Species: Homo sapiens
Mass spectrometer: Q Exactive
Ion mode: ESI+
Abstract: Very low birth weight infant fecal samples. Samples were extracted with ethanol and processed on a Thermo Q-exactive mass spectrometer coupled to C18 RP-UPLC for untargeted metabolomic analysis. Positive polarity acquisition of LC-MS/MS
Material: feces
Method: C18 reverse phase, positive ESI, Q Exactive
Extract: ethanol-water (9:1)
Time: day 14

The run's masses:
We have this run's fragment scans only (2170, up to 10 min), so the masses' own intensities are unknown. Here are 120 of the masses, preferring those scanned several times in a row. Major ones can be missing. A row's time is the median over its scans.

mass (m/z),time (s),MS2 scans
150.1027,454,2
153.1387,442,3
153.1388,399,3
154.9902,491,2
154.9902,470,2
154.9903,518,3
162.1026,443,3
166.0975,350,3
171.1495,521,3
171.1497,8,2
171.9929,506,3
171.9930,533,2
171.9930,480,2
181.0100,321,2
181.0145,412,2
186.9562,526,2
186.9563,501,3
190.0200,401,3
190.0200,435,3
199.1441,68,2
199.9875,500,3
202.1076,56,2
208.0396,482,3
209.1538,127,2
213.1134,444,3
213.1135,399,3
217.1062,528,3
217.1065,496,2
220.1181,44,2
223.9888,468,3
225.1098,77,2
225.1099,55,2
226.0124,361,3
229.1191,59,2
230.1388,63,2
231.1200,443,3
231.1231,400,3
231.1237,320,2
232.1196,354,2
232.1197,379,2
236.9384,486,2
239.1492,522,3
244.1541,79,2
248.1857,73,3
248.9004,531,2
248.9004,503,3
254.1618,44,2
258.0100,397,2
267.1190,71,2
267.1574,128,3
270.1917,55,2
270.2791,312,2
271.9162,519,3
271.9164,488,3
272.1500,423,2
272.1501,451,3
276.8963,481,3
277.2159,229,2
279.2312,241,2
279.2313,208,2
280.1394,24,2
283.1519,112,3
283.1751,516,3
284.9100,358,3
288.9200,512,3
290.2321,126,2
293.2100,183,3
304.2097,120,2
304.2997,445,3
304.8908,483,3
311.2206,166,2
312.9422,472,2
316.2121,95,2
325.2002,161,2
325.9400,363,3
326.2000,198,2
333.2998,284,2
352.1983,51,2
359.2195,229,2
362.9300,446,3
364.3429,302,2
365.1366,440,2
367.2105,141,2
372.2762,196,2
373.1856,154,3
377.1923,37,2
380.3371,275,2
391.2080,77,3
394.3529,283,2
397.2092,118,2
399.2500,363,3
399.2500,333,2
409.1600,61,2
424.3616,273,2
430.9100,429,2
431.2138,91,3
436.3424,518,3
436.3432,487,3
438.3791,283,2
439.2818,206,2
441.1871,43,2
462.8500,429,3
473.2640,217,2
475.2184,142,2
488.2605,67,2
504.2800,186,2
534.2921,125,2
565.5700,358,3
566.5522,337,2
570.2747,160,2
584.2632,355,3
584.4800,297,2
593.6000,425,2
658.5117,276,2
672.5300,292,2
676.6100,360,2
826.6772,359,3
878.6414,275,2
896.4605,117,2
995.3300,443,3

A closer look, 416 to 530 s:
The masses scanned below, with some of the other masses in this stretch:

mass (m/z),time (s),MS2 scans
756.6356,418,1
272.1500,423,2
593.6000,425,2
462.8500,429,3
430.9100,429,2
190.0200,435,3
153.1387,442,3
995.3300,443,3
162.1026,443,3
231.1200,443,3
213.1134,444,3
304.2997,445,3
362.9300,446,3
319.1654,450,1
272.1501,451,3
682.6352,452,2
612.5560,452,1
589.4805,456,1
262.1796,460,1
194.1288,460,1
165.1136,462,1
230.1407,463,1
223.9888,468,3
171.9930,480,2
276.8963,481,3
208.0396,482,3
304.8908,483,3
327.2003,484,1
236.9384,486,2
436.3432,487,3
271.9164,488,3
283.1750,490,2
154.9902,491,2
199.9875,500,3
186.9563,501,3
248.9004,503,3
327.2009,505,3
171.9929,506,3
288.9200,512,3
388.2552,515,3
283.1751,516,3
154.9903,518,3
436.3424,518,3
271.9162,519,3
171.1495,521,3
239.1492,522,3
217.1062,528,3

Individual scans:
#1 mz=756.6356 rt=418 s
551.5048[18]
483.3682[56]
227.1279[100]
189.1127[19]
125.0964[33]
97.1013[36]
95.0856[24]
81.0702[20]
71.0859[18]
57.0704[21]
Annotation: Fragment formulas: 483.3682 C28H51O6+, 227.1279 C12H19O4+, 125.0964 C8H13O+, 97.1013 C7H13+, 95.0856 C7H11+, 57.0704 C4H9+. Ion C44H86NO8+, likely [M+NH4]+ of C44H82O8; structure open. (p = 0.99). Class: Glycerolipids.
Chance of each structure for C44H82O8 [M+NH4]+:
CCCCCCCCCCCCCCCC(=O)OCC(COC(=O)CCCCCCCCCCCCCCC)OC(=O)CC(C)CCC(C)C(=O)O: 0.05
none of these: 0.95

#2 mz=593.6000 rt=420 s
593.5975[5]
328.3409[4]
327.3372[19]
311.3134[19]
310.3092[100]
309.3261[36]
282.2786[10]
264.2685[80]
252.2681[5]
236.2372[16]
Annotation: Ion C38H77N2O2+, likely [M+H]+ of C38H76N2O2; structure open. (p = 0.97).
Chance of each structure for C38H76N2O2 [M+H]+:
CCCCCCCCCCCCCCCCCC(=O)NCCNC(=O)CCCCCCCCCCCCCCCCC: 0.43
N-(2-aminoethyl)-N-octadecanoyloctadecanamide, CCCCCCCCCCCCCCCCCC(=O)N(CCN)C(=O)CCCCCCCCCCCCCCCCC: 0.12
none of these: 0.45

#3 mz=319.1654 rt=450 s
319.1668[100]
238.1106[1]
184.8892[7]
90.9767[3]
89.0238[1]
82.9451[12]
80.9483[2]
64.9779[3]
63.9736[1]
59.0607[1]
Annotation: Small ions: 89.0238 C3H5O3+, 59.0607 C2H7N2+.

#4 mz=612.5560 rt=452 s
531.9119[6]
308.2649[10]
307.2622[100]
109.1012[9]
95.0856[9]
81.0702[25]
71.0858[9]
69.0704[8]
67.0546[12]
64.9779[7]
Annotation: Fragments: 307.2622 C20H35O2+, 95.0856 C7H11+, 81.0702 C6H9+, 67.0546 C5H7+. Best ion formula, uncertain: C37H74NO5+. (p = 0.71)

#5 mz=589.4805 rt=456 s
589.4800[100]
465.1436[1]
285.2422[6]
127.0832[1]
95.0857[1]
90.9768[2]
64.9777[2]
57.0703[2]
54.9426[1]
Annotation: Peaks explained: 285.2422 C17H33O3+, 95.0857 C7H11+, 57.0703 C4H9+. Best ion formula, uncertain: C35H66NaO5+.

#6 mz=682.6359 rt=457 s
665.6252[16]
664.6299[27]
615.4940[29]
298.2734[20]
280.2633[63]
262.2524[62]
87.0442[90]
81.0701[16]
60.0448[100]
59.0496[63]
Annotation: Ion C42H84NO5+, likely [M+H]+ of C42H83NO5; structure open. (p = 0.97)

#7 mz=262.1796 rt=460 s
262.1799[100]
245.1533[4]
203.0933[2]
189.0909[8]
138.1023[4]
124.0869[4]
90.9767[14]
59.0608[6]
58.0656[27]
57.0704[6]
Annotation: The ion is C16H24NO2+. (p = 1.00)

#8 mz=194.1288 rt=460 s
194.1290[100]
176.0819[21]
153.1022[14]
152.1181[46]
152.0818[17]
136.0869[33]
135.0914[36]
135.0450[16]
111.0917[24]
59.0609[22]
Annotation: The ion is C10H16N3O+. (p = 0.91)

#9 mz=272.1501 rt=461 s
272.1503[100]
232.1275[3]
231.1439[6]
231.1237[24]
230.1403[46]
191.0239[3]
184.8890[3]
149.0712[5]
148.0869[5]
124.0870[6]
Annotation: The ion is C14H18N5O+. This ion alone may not settle the call. (p = 0.93)

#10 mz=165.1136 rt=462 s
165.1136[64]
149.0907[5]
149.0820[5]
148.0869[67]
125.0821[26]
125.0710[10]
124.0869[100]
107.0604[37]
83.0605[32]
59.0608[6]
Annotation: The ion is C8H13N4+. (p = 1.00)

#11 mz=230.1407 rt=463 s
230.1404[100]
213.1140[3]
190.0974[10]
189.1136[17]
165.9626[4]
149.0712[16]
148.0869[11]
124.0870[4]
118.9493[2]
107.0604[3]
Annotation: The ion is C12H16N5+. (p = 0.94)

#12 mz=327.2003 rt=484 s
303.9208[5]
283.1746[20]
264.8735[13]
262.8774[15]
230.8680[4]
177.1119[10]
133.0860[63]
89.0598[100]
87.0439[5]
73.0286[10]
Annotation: heptaethylene glycol, OCCOCCOCCOCCOCCOCCOCCO or a close isomer (C14H30O8, [M+H]+). (p = 0.94).
Chance of each structure for C14H30O8 [M+H]+:
heptaethylene glycol, OCCOCCOCCOCCOCCOCCOCCO: 0.48
none of these: 0.52

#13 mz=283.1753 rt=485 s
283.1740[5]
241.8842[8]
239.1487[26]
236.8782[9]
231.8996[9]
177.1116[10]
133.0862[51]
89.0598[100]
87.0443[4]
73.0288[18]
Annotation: Assigned product ions: 239.1487 C10H23O6+, 177.1116 C8H17O4+, 133.0862 C6H13O3+, 89.0598 C4H9O2+, 87.0443 C4H7O2+. Tentative: Hexaethylene glycol (C12H26O7, [M+H]+), OCCOCCOCCOCCOCCOCCO, or a close isomer.

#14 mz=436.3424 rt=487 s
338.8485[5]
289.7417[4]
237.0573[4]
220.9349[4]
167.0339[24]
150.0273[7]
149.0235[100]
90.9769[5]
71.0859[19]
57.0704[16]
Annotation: Assigned ions: 167.0339 C8H7O4+, 149.0235 C8H5O3+. Ion C26H46NO4+, likely [M+NH4]+ of C26H42O4; structure open. (p = 0.91).
Chance of each structure for C26H42O4 [M+NH4]+:
Dinonyl phthalate, CCCCCCCCCOC(=O)c1ccccc1C(=O)OCCCCCCCCC: 0.11
Octyl decyl phthalate, CCCCCCCCCCOC(=O)c1ccccc1C(=O)OCCCCCCCC: 0.05
1-O-heptyl 2-O-undecyl benzene-1,2-dicarboxylate, CCCCCCCCCCCOC(=O)c1ccccc1C(=O)OCCCCCCC: 0.04
bis(2-ethylheptyl) benzene-1,2-dicarboxylate, CCCCCC(CC)COC(=O)c1ccccc1C(=O)OCC(CC)CCCCC: 0.03
none of these: 0.77

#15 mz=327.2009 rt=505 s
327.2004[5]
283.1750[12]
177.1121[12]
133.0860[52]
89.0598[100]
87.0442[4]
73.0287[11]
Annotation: heptaethylene glycol, OCCOCCOCCOCCOCCOCCOCCO or a close isomer (C14H30O8, [M+H]+). (p = 0.96).
Chance of each structure for C14H30O8 [M+H]+:
heptaethylene glycol, OCCOCCOCCOCCOCCOCCOCCO: 0.50
none of these: 0.50

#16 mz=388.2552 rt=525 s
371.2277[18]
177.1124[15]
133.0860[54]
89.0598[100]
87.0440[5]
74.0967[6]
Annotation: Assigned ions: 133.0860 C6H13O3+, 89.0598 C4H9O2+. Octaethylene glycol, OCCOCCOCCOCCOCCOCCOCCOCCO or a close isomer (C16H34O9, [M+NH4]+). (p = 0.91).
Chance of each structure for C16H34O9 [M+NH4]+:
Octaethylene glycol, OCCOCCOCCOCCOCCOCCOCCOCCO: 0.45
none of these: 0.55

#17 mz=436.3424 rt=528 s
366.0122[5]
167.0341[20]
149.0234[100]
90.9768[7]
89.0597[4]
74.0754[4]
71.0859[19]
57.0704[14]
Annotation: Ion C26H46NO4+, likely [M+NH4]+ of C26H42O4; structure open. (p = 0.91). Class: Benzene and substituted derivatives.
Chance of each structure for C26H42O4 [M+NH4]+:
Dinonyl phthalate, CCCCCCCCCOC(=O)c1ccccc1C(=O)OCCCCCCCCC: 0.11
Octyl decyl phthalate, CCCCCCCCCCOC(=O)c1ccccc1C(=O)OCCCCCCCC: 0.05
1-O-heptyl 2-O-undecyl benzene-1,2-dicarboxylate, CCCCCCCCCCCOC(=O)c1ccccc1C(=O)OCCCCCCC: 0.04
bis(2-ethylheptyl) benzene-1,2-dicarboxylate, CCCCCC(CC)COC(=O)c1ccccc1C(=O)OCC(CC)CCCCC: 0.03
none of these: 0.77

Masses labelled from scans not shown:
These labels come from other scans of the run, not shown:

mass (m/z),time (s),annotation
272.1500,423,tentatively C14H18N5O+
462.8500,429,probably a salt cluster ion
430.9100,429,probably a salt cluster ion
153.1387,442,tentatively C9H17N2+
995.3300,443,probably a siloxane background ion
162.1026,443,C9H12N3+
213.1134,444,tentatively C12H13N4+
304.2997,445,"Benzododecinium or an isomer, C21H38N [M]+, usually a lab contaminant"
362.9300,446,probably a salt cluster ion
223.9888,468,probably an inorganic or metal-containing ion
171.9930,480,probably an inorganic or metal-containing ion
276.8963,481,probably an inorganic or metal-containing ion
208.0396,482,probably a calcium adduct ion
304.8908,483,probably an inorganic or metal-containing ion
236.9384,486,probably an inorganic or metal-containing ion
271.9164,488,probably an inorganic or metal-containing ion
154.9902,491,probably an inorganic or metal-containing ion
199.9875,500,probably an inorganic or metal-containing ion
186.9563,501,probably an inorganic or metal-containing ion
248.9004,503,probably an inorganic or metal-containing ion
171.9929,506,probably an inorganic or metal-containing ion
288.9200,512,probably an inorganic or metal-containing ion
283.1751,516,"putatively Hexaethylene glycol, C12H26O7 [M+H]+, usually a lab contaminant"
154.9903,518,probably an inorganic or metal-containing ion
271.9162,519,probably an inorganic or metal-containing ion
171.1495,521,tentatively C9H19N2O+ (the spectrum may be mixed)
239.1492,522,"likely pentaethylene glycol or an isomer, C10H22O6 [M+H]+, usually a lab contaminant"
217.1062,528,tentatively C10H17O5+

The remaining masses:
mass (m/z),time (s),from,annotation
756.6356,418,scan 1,probably C44H82O8 [M+NH4]+
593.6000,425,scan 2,probably C38H76N2O2 [M+H]+
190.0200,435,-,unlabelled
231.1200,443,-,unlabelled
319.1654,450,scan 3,unlabelled
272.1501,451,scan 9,probably C14H18N5O+
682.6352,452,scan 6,probably C42H83NO5 [M+H]+
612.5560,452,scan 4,tentatively C37H74NO5+
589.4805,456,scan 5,tentatively C35H66NaO5+
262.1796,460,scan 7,C16H24NO2+
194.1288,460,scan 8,C10H16N3O+
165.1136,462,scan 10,C8H13N4+
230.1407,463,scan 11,C12H16N5+
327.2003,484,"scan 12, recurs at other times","heptaethylene glycol or an isomer, C14H30O8 [M+H]+, usually a lab contaminant (perhaps background, or a peak's tail)"
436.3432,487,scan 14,probably C26H42O4 [M+NH4]+
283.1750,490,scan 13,"tentatively Hexaethylene glycol or an isomer, C12H26O7 [M+H]+, usually a lab contaminant"
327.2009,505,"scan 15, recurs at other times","heptaethylene glycol or an isomer, C14H30O8 [M+H]+, usually a lab contaminant (perhaps background, or a peak's tail)"
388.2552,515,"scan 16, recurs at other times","Octaethylene glycol or an isomer, C16H34O9 [M+NH4]+, usually a lab contaminant (perhaps background, or a peak's tail)"
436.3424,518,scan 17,probably C26H42O4 [M+NH4]+